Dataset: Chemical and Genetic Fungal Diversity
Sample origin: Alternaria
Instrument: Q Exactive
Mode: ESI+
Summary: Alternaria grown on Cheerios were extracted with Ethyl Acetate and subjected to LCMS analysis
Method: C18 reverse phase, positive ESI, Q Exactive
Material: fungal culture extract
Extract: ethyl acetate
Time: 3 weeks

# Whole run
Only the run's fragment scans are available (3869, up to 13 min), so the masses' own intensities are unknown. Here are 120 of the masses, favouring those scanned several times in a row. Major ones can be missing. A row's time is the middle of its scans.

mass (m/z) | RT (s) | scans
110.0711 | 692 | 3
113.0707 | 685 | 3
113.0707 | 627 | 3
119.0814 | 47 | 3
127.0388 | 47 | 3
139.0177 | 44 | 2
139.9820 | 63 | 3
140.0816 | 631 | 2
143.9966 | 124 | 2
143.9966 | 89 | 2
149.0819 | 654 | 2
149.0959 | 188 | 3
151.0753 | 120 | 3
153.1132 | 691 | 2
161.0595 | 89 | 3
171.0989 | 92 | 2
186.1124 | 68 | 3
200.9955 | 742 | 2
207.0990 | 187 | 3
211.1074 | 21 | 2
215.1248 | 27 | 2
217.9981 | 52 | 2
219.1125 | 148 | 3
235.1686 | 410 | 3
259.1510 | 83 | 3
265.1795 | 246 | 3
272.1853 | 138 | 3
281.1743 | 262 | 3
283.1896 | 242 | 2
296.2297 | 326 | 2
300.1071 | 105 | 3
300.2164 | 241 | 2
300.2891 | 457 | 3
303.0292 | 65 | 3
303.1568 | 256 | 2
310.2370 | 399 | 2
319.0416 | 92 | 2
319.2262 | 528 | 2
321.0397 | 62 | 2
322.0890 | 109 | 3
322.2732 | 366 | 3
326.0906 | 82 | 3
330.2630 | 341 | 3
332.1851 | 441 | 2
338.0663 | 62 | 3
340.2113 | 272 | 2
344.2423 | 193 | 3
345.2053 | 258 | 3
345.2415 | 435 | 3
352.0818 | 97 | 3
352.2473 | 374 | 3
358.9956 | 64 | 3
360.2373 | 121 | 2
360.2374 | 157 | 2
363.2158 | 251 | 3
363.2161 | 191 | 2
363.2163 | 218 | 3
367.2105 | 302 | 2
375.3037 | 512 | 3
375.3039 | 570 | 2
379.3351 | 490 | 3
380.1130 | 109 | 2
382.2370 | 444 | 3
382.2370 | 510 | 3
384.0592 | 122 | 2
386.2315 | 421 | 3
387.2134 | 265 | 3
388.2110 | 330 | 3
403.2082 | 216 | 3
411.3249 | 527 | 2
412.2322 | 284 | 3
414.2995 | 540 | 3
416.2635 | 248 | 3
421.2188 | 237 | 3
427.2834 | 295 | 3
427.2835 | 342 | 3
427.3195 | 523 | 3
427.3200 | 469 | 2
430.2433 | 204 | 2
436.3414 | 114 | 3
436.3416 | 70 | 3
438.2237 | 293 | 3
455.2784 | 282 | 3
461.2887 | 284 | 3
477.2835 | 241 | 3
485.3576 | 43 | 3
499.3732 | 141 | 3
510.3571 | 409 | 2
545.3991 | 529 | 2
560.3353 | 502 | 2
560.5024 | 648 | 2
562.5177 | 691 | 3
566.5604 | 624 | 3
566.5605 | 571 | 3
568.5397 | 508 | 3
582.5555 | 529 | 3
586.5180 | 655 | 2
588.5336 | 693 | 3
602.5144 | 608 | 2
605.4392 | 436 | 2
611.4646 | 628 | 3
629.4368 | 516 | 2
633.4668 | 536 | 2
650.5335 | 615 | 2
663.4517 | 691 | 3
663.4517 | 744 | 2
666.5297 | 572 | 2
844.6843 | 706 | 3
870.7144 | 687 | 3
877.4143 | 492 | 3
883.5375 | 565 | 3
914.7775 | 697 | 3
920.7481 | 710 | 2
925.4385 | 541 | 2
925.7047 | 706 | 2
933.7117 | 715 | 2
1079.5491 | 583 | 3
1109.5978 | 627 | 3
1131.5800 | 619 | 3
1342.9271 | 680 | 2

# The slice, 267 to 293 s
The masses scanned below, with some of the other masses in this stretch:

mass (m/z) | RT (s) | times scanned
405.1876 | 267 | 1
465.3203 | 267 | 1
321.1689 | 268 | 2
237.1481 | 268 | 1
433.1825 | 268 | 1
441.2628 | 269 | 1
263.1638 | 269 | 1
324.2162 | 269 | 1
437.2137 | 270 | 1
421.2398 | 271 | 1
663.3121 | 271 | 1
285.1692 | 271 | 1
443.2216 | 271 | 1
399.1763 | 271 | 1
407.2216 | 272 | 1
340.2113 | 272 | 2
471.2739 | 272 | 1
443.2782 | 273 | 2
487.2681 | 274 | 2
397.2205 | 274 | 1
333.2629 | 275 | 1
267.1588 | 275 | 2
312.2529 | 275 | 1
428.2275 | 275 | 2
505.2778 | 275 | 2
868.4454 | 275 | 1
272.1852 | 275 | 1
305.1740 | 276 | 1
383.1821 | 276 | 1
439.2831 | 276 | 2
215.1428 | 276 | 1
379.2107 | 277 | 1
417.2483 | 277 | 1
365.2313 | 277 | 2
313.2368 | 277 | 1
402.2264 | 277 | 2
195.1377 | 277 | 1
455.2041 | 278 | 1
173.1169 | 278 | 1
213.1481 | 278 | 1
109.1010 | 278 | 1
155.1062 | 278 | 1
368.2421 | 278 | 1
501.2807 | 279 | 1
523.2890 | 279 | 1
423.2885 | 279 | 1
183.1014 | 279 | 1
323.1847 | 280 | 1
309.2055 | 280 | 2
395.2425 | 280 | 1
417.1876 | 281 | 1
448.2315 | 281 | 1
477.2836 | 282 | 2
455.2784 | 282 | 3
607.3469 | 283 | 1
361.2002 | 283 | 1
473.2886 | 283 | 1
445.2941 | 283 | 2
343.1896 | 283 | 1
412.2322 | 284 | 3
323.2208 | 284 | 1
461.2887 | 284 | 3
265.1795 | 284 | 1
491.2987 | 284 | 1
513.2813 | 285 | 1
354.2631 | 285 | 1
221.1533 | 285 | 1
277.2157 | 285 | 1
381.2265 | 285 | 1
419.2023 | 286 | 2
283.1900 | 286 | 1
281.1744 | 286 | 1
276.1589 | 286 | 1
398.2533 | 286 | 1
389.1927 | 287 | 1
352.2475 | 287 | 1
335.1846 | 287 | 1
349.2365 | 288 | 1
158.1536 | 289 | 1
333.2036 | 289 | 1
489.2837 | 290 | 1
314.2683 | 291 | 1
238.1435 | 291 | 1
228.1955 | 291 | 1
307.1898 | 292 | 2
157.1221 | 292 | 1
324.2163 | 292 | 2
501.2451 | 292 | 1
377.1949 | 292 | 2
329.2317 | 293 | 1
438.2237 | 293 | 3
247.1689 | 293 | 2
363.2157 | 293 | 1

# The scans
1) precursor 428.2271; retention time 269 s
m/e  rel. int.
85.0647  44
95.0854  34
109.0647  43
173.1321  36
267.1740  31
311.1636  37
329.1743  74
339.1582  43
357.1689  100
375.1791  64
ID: Ion C21H34NO8+, likely [M+NH4]+ of C21H30O8; structure open.
Annotated peaks:
- m/z 375.1791 C21H27O6+ (loss of 2 H2O + NH3)
- m/z 357.1689 C21H25O5+
- m/z 339.1582 C21H23O4+
- m/z 329.1743 C20H25O4+
- m/z 311.1636 C20H23O3+
- m/z 267.1740 C19H23O+
- m/z 173.1321 C13H17+
- m/z 109.0647 C7H9O+
- m/z 95.0854 C7H11+
- m/z 85.0647 C5H9O+

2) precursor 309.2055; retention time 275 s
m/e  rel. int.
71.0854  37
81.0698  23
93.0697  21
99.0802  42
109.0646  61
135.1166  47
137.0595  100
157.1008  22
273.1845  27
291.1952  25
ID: The ion is C18H29O4+.
Annotated peaks:
- m/z 291.1952 C18H27O3+ (loss of H2O)
- m/z 273.1845 C18H25O2+ (loss of 2 H2O)
- m/z 157.1008 C12H13+
- m/z 137.0595 C8H9O2+
- m/z 135.1166 C10H15+
- m/z 109.0646 C7H9O+
- m/z 99.0802 C6H11O+
- m/z 93.0697 C7H9+
- m/z 81.0698 C6H9+
- m/z 71.0854 C5H11+

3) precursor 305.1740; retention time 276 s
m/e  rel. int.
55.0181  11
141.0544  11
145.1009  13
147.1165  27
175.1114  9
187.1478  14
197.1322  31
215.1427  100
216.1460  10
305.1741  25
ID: The ion is C18H25O4+.
Annotated peaks:
- m/z 305.1741 precursor
- m/z 215.1427 C15H19O+ (loss of C3H6O3)
- m/z 197.1322 C15H17+
- m/z 187.1478 C14H19+
- m/z 175.1114 C12H15O+
- m/z 147.1165 C11H15+
- m/z 145.1009 C11H13+
- m/z 141.0544 C7H9O3+
- m/z 55.0181 C3H3O+

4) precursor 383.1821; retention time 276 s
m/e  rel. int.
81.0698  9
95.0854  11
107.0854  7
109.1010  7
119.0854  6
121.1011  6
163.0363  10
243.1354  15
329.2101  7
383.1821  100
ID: Best ion formula, uncertain: C21H28NaO5+.
Annotated peaks:
- m/z 383.1821 precursor
- m/z 243.1354 C14H20NaO2+
- m/z 163.0363 C7H8NaO3+
- m/z 119.0854 C9H11+
- m/z 109.1010 C8H13+
- m/z 107.0854 C8H11+
- m/z 95.0854 C7H11+
- m/z 81.0698 C6H9+

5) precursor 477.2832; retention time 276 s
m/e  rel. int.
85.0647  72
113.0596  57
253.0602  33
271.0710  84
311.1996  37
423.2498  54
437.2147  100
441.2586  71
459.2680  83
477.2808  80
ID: Low-mass fragments fit 113.0596 C6H9O2+, 85.0647 C5H9O+.

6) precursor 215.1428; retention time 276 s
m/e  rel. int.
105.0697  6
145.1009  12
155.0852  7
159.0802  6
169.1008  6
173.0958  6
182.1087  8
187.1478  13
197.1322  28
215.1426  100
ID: The ion is C15H19O+. Class: Prenol lipids.
Annotated peaks:
- m/z 215.1426 precursor
- m/z 197.1322 C15H17+ (loss of H2O)
- m/z 187.1478 C14H19+ (loss of CO)
- m/z 182.1087 C14H14+•
- m/z 173.0958 C12H13O+ (loss of C3H6)
- m/z 169.1008 C13H13+ (loss of C2H6O)
- m/z 159.0802 C11H11O+ (loss of C4H8)
- m/z 155.0852 C12H11+ (loss of C3H8O)
- m/z 145.1009 C11H13+ (loss of C4H6O)
- m/z 105.0697 C8H9+

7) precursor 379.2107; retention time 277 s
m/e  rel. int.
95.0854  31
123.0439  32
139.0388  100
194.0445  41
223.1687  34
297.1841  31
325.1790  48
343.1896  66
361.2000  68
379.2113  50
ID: The ion is C21H31O6+.
Annotated peaks:
- m/z 379.2113 precursor
- m/z 361.2000 C21H29O5+ (loss of H2O)
- m/z 343.1896 C21H27O4+ (loss of 2 H2O)
- m/z 325.1790 C21H25O3+ (loss of 3 H2O)
- m/z 297.1841 C20H25O2+
- m/z 223.1687 C14H23O2+
- m/z 139.0388 C7H7O3+
- m/z 123.0439 C7H7O2+
- m/z 95.0854 C7H11+

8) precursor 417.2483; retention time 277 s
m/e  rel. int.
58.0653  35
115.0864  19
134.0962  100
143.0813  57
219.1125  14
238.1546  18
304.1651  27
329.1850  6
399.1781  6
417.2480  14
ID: Ion C22H33N4O4+, likely [M+H]+ of C22H32N4O4; structure open. Class: Carboxylic acids and derivatives.
Annotated peaks:
- m/z 417.2480 precursor
- m/z 329.1850 C19H25N2O3+ (loss of C3H8N2O)
- m/z 304.1651 C16H22N3O3+
- m/z 238.1546 C12H20N3O2+
- m/z 219.1125 C12H15N2O2+
- m/z 143.0813 C6H11N2O2+
- m/z 134.0962 C9H12N+
- m/z 115.0864 C5H11N2O+
- m/z 58.0653 C3H8N+
Possible structures for C22H32N4O4 [M+H]+ (probability):
- CC(C)CC1N=C(O)C(C)N(C)C(=O)CN=C(O)C(Cc2ccccc2)N(C)C1=O 14%
- CC(C)CC1NC(=O)C(Cc2ccccc2)N(C)C(=O)CNC(=O)C(C)N(C)C1=O (in silico) 3%
- other 83%

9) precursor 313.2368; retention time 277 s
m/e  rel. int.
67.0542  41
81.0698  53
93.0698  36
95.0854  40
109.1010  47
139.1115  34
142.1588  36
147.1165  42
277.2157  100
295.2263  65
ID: The ion is C18H33O4+.
Annotated peaks:
- m/z 295.2263 C18H31O3+ (loss of H2O)
- m/z 277.2157 C18H29O2+ (loss of 2 H2O)
- m/z 147.1165 C11H15+
- m/z 139.1115 C9H15O+
- m/z 109.1010 C8H13+
- m/z 95.0854 C7H11+
- m/z 93.0698 C7H9+
- m/z 81.0698 C6H9+
- m/z 67.0542 C5H7+

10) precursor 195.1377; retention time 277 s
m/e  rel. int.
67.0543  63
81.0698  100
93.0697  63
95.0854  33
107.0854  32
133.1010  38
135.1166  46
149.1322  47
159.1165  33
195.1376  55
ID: The ion is C12H19O2+.
Annotated peaks:
- m/z 195.1376 precursor
- m/z 159.1165 C12H15+ (loss of 2 H2O)
- m/z 149.1322 C11H17+ (loss of CH2O2)
- m/z 135.1166 C10H15+ (loss of C2H4O2)
- m/z 133.1010 C10H13+ (loss of C2H6O2)
- m/z 107.0854 C8H11+ (loss of C4H8O2)
- m/z 95.0854 C7H11+
- m/z 93.0697 C7H9+
- m/z 81.0698 C6H9+
- m/z 67.0543 C5H7+

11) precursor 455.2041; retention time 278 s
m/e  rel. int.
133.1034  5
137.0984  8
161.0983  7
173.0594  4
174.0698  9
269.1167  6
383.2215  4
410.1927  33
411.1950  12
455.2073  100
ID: Elutes with scan 8, and together they fit one molecule, C22H32N4O4, as [M+H]+ there and [M+K]+ here. From this scan alone: Best ion formula, uncertain: C26H31O7+. A better scan would help confirm this.

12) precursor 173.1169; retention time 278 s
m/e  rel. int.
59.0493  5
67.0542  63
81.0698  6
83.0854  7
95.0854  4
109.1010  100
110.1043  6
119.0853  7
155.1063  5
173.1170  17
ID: The ion is C9H17O3+.
Annotated peaks:
- m/z 173.1170 precursor
- m/z 155.1063 C9H15O2+ (loss of H2O)
- m/z 119.0853 C9H11+ (loss of 3 H2O)
- m/z 109.1010 C8H13+ (loss of CH2O2 + H2O)
- m/z 95.0854 C7H11+ (loss of C2H6O3)
- m/z 83.0854 C6H11+ (loss of C3H6O3)
- m/z 81.0698 C6H9+ (loss of C3H8O3)
- m/z 67.0542 C5H7+
- m/z 59.0493 C3H7O+

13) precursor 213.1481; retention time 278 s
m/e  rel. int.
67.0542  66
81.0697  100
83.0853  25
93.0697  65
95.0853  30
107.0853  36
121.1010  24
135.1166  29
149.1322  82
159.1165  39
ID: The ion is C12H21O3+.
Annotated peaks:
- m/z 159.1165 C12H15+ (loss of 3 H2O)
- m/z 149.1322 C11H17+ (loss of CH2O2 + H2O)
- m/z 135.1166 C10H15+ (loss of C2H6O3)
- m/z 107.0853 C8H11+
- m/z 95.0853 C7H11+
- m/z 93.0697 C7H9+
- m/z 83.0853 C6H11+
- m/z 81.0697 C6H9+
- m/z 67.0542 C5H7+

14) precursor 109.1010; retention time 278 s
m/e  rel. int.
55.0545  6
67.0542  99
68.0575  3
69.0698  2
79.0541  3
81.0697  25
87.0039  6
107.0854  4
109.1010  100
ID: The ion is C8H13+.
Annotated peaks:
- m/z 109.1010 precursor
- m/z 81.0697 C6H9+ (loss of C2H4)
- m/z 67.0542 C5H7+ (loss of C3H6)
- m/z 55.0545 C4H7+ (loss of C4H6)

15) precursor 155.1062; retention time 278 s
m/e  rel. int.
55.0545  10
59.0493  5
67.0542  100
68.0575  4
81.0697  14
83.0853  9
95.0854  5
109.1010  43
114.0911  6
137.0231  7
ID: The ion is C9H15O2+.
Annotated peaks:
- m/z 109.1010 C8H13+ (loss of CH2O2)
- m/z 95.0854 C7H11+ (loss of C2H4O2)
- m/z 83.0853 C6H11+ (loss of C3H4O2)
- m/z 81.0697 C6H9+ (loss of C3H6O2)
- m/z 67.0542 C5H7+ (loss of C4H8O2)
- m/z 59.0493 C3H7O+ (loss of C6H8O)
- m/z 55.0545 C4H7+

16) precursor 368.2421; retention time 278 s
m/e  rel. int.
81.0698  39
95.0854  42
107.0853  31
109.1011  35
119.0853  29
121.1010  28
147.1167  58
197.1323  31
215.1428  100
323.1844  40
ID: Ion C20H34NO5+, likely [M+NH4]+ of C20H30O5; structure open.
Annotated peaks:
- m/z 323.1844 C18H27O5+ (loss of C2H7N)
- m/z 197.1323 C15H17+
- m/z 147.1167 C11H15+
- m/z 119.0853 C9H11+
- m/z 109.1011 C8H13+
- m/z 107.0853 C8H11+
- m/z 95.0854 C7H11+
- m/z 81.0698 C6H9+

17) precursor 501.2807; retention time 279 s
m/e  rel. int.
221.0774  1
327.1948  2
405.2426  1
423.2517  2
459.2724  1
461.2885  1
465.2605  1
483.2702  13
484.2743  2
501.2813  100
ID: Best ion formula, uncertain: C27H42NaO7+. A better scan would help confirm this.
Annotated peaks:
- m/z 501.2813 precursor
- m/z 483.2702 C27H40NaO6+ (loss of H2O)
- m/z 461.2885 C27H41O6+ (loss of HNaO)
- m/z 423.2517 C27H35O4+
- m/z 405.2426 C27H33O3+
- m/z 327.1948 C21H27O3+
- m/z 221.0774 C10H14NaO4+

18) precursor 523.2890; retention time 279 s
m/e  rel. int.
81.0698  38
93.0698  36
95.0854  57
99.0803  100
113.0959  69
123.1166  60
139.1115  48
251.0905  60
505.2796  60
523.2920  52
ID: The ion is C28H43O9+.
Annotated peaks:
- m/z 523.2920 precursor
- m/z 505.2796 C28H41O8+ (loss of H2O)
- m/z 251.0905 C13H15O5+
- m/z 139.1115 C9H15O+
- m/z 123.1166 C9H15+
- m/z 113.0959 C7H13O+
- m/z 99.0803 C6H11O+
- m/z 95.0854 C7H11+
- m/z 93.0698 C7H9+
- m/z 81.0698 C6H9+

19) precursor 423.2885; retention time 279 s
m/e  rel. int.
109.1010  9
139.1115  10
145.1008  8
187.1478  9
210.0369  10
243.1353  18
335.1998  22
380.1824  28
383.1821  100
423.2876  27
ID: Best ion formula, uncertain: C28H39O3+. Much of the strong signal is not assigned to this ion.

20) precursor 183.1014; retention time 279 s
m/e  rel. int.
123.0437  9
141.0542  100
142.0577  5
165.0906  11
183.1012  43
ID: Ion C10H15O3+, likely [M+H]+ of C10H14O3; structure open.
Annotated peaks:
- m/z 183.1012 precursor
- m/z 165.0906 C10H13O2+ (loss of H2O)
- m/z 141.0542 C7H9O3+ (loss of C3H6)
- m/z 123.0437 C7H7O2+ (loss of C3H8O)
Possible structures for C10H14O3 [M+H]+ (probability):
- CC1CCC2=C(CC(O)CC2=O)O1 (in silico) 6%
- CC1CCC2=C(O1)C(O)CCC2=O (in silico) 6%
- CC(C)C1CC2=C(OCCO2)C1=O 3%
- Phomopone A, CC1CCC2=C(CCC(O)C2=O)O1 3%
- CC1CC(O)C2=C(CCCC2=O)O1 (in silico) 3%
- other 79%

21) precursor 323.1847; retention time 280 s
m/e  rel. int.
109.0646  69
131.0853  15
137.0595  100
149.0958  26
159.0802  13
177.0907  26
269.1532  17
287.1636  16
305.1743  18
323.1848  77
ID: The ion is C18H27O5+.
Annotated peaks:
- m/z 323.1848 precursor
- m/z 305.1743 C18H25O4+ (loss of H2O)
- m/z 287.1636 C18H23O3+ (loss of 2 H2O)
- m/z 269.1532 C18H21O2+ (loss of 3 H2O)
- m/z 177.0907 C11H13O2+
- m/z 159.0802 C11H11O+
- m/z 149.0958 C10H13O+
- m/z 137.0595 C8H9O2+
- m/z 131.0853 C10H11+
- m/z 109.0646 C7H9O+

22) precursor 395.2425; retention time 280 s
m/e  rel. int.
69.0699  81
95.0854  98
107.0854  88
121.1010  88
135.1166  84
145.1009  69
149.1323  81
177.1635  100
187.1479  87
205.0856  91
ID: Ion C22H35O6+, likely [M+H]+ of C22H34O6; structure open.
Annotated peaks:
- m/z 205.0856 C12H13O3+
- m/z 187.1479 C14H19+
- m/z 177.1635 C13H21+
- m/z 149.1323 C11H17+
- m/z 145.1009 C11H13+
- m/z 135.1166 C10H15+
- m/z 107.0854 C8H11+
- m/z 95.0854 C7H11+
- m/z 69.0699 C5H9+

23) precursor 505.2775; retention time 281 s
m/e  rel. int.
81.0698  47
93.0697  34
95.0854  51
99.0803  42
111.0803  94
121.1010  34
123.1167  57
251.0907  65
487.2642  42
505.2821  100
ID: Candidate ion formulas, none certain: C28H41O8+, score 0.76; C21H46O11P+, score 0.11. Assuming C28H41O8+: peaks explained: 251.0907 C13H15O5+, 123.1167 C9H15+, 111.0803 C7H11O+, 99.0803 C6H11O+, 95.0854 C7H11+, 93.0697 C7H9+, 81.0698 C6H9+.

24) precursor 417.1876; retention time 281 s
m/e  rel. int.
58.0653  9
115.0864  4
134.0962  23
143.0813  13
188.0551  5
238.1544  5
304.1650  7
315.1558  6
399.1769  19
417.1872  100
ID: Best ion formula, uncertain: C21H30NaO7+. A better scan would help confirm this.

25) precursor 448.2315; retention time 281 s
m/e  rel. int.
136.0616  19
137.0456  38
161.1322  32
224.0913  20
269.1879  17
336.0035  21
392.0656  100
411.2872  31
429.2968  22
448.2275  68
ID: Low-mass fragments fit 161.1322 C12H17+, 137.0456 C5H5N4O+, 136.0616 C5H6N5+.

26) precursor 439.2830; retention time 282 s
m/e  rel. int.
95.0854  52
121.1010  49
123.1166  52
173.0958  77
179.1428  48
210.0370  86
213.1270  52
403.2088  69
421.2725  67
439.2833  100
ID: Best ion formula, uncertain: C28H39O4+.
Annotated peaks:
- m/z 439.2833 precursor
- m/z 421.2725 C28H37O3+ (loss of H2O)
- m/z 213.1270 C15H17O+
- m/z 179.1428 C12H19O+
- m/z 173.0958 C12H13O+
- m/z 123.1166 C9H15+
- m/z 95.0854 C7H11+

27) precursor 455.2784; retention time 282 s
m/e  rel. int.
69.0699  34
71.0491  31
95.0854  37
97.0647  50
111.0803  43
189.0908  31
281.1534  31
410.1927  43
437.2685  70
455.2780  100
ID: The ion is C28H39O5+.
Annotated peaks:
- m/z 455.2780 precursor
- m/z 437.2685 C28H37O4+ (loss of H2O)
- m/z 281.1534 C19H21O2+
- m/z 189.0908 C12H13O2+
- m/z 111.0803 C7H11O+
- m/z 97.0647 C6H9O+
- m/z 95.0854 C7H11+
- m/z 71.0491 C4H7O+
- m/z 69.0699 C5H9+

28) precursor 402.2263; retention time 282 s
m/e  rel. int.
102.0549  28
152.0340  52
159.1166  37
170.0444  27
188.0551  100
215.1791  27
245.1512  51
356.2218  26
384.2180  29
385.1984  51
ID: Ion C23H32NO5+, likely [M+H]+ of C23H31NO5; structure open.
Annotated peaks:
- m/z 356.2218 C22H30NO3+ (loss of CH2O2)
- m/z 215.1791 C16H23+
- m/z 188.0551 C7H10NO5+
- m/z 170.0444 C7H8NO4+
- m/z 159.1166 C12H15+
- m/z 152.0340 C7H6NO3+
- m/z 102.0549 C4H8NO2+

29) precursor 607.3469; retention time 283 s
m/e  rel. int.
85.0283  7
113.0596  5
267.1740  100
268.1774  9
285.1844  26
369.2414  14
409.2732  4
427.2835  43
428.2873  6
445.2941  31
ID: Ion C33H51O10+, likely [M+H]+ of C33H50O10; structure open. Class: Steroids and steroid derivatives.
Annotated peaks:
- m/z 445.2941 C27H41O5+
- m/z 427.2835 C27H39O4+
- m/z 409.2732 C27H37O3+
- m/z 369.2414 C24H33O3+
- m/z 285.1844 C19H25O2+
- m/z 267.1740 C19H23O+
- m/z 113.0596 C6H9O2+
- m/z 85.0283 C4H5O2+

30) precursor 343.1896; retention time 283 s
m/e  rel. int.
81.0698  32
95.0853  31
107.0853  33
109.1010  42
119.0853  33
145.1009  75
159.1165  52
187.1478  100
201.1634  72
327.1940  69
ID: The ion is C21H27O4+.
Annotated peaks:
- m/z 201.1634 C15H21+
- m/z 187.1478 C14H19+
- m/z 159.1165 C12H15+
- m/z 145.1009 C11H13+
- m/z 119.0853 C9H11+
- m/z 109.1010 C8H13+
- m/z 107.0853 C8H11+
- m/z 95.0853 C7H11+
- m/z 81.0698 C6H9+

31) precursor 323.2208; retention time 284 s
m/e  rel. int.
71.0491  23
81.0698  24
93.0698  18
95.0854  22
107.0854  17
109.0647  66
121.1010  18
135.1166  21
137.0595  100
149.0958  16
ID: The ion is C19H31O4+.
Annotated peaks:
- m/z 149.0958 C10H13O+
- m/z 137.0595 C8H9O2+
- m/z 135.1166 C10H15+
- m/z 109.0647 C7H9O+
- m/z 107.0854 C8H11+
- m/z 95.0854 C7H11+
- m/z 93.0698 C7H9+
- m/z 81.0698 C6H9+
- m/z 71.0491 C4H7O+

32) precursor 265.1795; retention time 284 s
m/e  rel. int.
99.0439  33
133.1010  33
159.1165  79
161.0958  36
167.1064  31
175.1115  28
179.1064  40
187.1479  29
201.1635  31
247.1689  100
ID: The ion is C16H25O3+.
Annotated peaks:
- m/z 247.1689 C16H23O2+ (loss of H2O)
- m/z 201.1635 C15H21+ (loss of CH2O2 + H2O)
- m/z 187.1479 C14H19+ (loss of C2H6O3)
- m/z 179.1064 C11H15O2+ (loss of C5H10O)
- m/z 175.1115 C12H15O+ (loss of C4H10O2)
- m/z 167.1064 C10H15O2+ (loss of C6H10O)
- m/z 161.0958 C11H13O+
- m/z 159.1165 C12H15+
- m/z 133.1010 C10H13+
- m/z 99.0439 C5H7O2+

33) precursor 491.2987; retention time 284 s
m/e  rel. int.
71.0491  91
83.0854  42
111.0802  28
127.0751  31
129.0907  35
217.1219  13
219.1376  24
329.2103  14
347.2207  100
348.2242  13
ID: Best ion formula, uncertain: C28H43O7+.
Annotated peaks:
- m/z 347.2207 C21H31O4+
- m/z 329.2103 C21H29O3+
- m/z 219.1376 C14H19O2+
- m/z 217.1219 C14H17O2+
- m/z 129.0907 C7H13O2+
- m/z 127.0751 C7H11O2+
- m/z 111.0802 C7H11O+
- m/z 83.0854 C6H11+
- m/z 71.0491 C4H7O+

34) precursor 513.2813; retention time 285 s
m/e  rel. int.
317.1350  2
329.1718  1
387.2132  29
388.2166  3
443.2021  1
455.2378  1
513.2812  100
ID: Ion C28H42NaO7+, likely [M+Na]+ of C28H42O7; structure open.
Annotated peaks:
- m/z 513.2812 precursor
- m/z 387.2132 C21H32NaO5+
- m/z 317.1350 C16H22NaO5+

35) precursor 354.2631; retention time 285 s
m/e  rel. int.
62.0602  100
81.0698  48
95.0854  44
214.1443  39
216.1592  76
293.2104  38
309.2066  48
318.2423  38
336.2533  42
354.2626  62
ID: The ion is C20H36NO4+.
Annotated peaks:
- m/z 354.2626 precursor
- m/z 336.2533 C20H34NO3+ (loss of H2O)
- m/z 318.2423 C20H32NO2+ (loss of 2 H2O)
- m/z 309.2066 C18H29O4+ (loss of C2H7N)
- m/z 293.2104 C18H29O3+ (loss of C2H7NO)
- m/z 216.1592 C11H22NO3+
- m/z 214.1443 C11H20NO3+
- m/z 95.0854 C7H11+
- m/z 81.0698 C6H9+
- m/z 62.0602 C2H8NO+

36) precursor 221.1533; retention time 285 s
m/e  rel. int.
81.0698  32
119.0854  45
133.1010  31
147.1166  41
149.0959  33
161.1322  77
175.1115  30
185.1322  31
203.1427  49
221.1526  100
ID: The ion is C14H21O2+.
Annotated peaks:
- m/z 221.1526 precursor
- m/z 203.1427 C14H19O+ (loss of H2O)
- m/z 185.1322 C14H17+ (loss of 2 H2O)
- m/z 175.1115 C12H15O+ (loss of C2H6O)
- m/z 161.1322 C12H17+ (loss of C2H4O2)
- m/z 149.0959 C10H13O+ (loss of C4H8O)
- m/z 147.1166 C11H15+ (loss of C3H6O2)
- m/z 133.1010 C10H13+ (loss of C4H8O2)
- m/z 119.0854 C9H11+
- m/z 81.0698 C6H9+

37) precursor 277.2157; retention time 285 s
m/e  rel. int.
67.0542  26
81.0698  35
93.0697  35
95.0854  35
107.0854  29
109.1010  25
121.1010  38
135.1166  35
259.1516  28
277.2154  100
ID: The ion is C18H29O2+. Class: Fatty Acyls.
Annotated peaks:
- m/z 277.2154 precursor
- m/z 135.1166 C10H15+
- m/z 109.1010 C8H13+
- m/z 107.0854 C8H11+
- m/z 95.0854 C7H11+
- m/z 93.0697 C7H9+
- m/z 81.0698 C6H9+
- m/z 67.0542 C5H7+

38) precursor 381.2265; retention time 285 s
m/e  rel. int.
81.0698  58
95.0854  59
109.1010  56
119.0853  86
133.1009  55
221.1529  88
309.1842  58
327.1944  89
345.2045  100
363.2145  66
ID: The ion is C21H33O6+. Class: Prenol lipids.
Annotated peaks:
- m/z 345.2045 C21H29O4+ (loss of 2 H2O)
- m/z 327.1944 C21H27O3+ (loss of 3 H2O)
- m/z 309.1842 C21H25O2+
- m/z 221.1529 C14H21O2+
- m/z 133.1009 C10H13+
- m/z 119.0853 C9H11+
- m/z 109.1010 C8H13+
- m/z 95.0854 C7H11+
- m/z 81.0698 C6H9+

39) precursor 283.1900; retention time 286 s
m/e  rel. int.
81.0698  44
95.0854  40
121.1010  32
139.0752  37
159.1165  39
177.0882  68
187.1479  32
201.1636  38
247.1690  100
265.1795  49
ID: The ion is C16H27O4+.
Annotated peaks:
- m/z 265.1795 C16H25O3+ (loss of H2O)
- m/z 247.1690 C16H23O2+ (loss of 2 H2O)
- m/z 201.1636 C15H21+
- m/z 187.1479 C14H19+
- m/z 139.0752 C8H11O2+
- m/z 95.0854 C7H11+
- m/z 81.0698 C6H9+

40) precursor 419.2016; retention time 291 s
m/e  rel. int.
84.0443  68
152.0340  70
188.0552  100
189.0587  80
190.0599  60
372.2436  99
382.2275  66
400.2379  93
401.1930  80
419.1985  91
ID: Low-mass fragments fit 84.0443 C4H6NO+.

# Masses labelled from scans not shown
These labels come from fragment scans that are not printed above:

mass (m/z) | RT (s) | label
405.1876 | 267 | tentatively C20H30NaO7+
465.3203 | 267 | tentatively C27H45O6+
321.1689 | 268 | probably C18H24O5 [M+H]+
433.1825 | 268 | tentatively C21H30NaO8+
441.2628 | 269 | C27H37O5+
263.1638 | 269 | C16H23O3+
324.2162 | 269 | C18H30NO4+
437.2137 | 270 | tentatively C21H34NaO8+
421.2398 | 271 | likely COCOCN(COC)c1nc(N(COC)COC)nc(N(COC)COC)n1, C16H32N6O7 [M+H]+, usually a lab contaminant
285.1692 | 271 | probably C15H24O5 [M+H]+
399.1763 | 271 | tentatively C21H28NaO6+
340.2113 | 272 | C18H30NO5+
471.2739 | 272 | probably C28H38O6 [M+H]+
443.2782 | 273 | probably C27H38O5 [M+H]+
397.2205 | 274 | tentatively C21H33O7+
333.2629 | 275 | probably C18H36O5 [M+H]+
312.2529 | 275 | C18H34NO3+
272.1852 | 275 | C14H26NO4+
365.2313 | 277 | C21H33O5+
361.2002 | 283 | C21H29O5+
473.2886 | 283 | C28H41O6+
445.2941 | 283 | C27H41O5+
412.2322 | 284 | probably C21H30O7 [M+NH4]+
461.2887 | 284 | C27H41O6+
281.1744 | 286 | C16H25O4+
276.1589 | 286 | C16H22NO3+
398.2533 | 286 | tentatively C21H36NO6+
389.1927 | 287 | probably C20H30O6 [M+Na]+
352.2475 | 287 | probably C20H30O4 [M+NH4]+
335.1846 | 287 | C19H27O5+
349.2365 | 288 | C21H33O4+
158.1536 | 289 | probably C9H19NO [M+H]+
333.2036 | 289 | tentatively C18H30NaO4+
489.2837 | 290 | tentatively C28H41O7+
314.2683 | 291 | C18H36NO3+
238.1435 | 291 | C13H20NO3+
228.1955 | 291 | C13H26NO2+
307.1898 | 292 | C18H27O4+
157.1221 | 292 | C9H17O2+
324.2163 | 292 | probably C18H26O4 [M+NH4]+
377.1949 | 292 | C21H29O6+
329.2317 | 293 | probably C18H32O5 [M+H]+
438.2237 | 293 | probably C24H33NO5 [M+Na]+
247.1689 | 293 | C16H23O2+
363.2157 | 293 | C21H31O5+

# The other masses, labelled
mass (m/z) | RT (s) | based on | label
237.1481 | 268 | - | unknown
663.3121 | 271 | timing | probably [2M+Na]+ of the molecule that gives 321.1689 (C18H24O5)
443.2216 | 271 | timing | probably [M+Na]+ of the molecule that gives 421.2398 (likely COCOCN(COC)c1nc(N(COC)COC)nc(N(COC)COC)n1), usually a lab contaminant
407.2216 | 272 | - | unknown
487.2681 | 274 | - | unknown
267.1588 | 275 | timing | probably [M+H-H2O]+ of the molecule that gives 285.1692 (C15H24O5)
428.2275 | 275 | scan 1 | probably C21H30O8 [M+NH4]+
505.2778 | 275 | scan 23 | unknown
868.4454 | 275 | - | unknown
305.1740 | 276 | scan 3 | C18H25O4+
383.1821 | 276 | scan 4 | tentatively C21H28NaO5+
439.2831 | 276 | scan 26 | tentatively C28H39O4+
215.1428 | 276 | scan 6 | C15H19O+
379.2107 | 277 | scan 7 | C21H31O6+
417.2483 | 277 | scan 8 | probably C22H32N4O4 [M+H]+
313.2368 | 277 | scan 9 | C18H33O4+
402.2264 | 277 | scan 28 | probably C23H31NO5 [M+H]+
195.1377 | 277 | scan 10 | C12H19O2+
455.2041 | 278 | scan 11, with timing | tentatively C26H31O7+, though it may just be [M+K]+ of the molecule that gives 417.2483 (C22H32N4O4)
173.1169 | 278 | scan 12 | C9H17O3+
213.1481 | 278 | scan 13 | C12H21O3+
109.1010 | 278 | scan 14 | C8H13+
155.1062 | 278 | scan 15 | C9H15O2+
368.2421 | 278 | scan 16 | probably C20H30O5 [M+NH4]+
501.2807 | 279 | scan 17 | tentatively C27H42NaO7+
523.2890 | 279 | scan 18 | C28H43O9+
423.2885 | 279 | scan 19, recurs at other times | tentatively C28H39O3+ (the spectrum may be mixed) (perhaps background, or a peak's tail)
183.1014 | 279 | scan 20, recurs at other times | probably C10H14O3 [M+H]+ (perhaps background, or a peak's tail)
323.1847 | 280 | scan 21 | C18H27O5+
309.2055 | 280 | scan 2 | C18H29O4+
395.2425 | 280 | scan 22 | probably C22H34O6 [M+H]+
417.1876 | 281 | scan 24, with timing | probably [M+Na]+ of the molecule that gives 412.2322 (C21H30O7)
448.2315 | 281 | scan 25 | unknown
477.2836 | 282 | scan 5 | unknown
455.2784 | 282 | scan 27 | C28H39O5+
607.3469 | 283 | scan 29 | probably C33H50O10 [M+H]+
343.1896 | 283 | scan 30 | C21H27O4+
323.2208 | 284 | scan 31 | C19H31O4+
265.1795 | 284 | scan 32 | C16H25O3+
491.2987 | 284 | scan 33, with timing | probably [M+H]+ of the molecule that gives 513.2813 (C28H42O7)
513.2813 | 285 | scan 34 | probably C28H42O7 [M+Na]+
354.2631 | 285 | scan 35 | C20H36NO4+
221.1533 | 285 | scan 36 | C14H21O2+
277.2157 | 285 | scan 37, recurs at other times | C18H29O2+ (perhaps background, or a peak's tail)
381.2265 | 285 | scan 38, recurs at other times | C21H33O6+ (perhaps background, or a peak's tail)
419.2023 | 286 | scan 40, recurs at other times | unknown (perhaps background, or a peak's tail)
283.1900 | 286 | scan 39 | C16H27O4+
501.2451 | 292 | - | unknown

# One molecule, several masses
- At 268 s, 2 masses probably come from one molecule, C18H24O5: 321.1689 [M+H]+ and 663.3121 [2M+Na]+.
- At 271 s, 2 masses probably come from one molecule, likely COCOCN(COC)c1nc(N(COC)COC)nc(N(COC)COC)n1 (C16H32N6O7), usually a lab contaminant: 421.2398 [M+H]+ and 443.2216 [M+Na]+.
- At 271 s, 2 masses probably come from one molecule, C15H24O5: 285.1692 [M+H]+ and 267.1588 [M+H-H2O]+.
- At 284 s, 2 masses probably come from one molecule, C21H30O7: 412.2322 [M+NH4]+ and 417.1876 [M+Na]+.
- At 285 s, 2 masses probably come from one molecule, C28H42O7: 513.2813 [M+Na]+ and 491.2987 [M+H]+.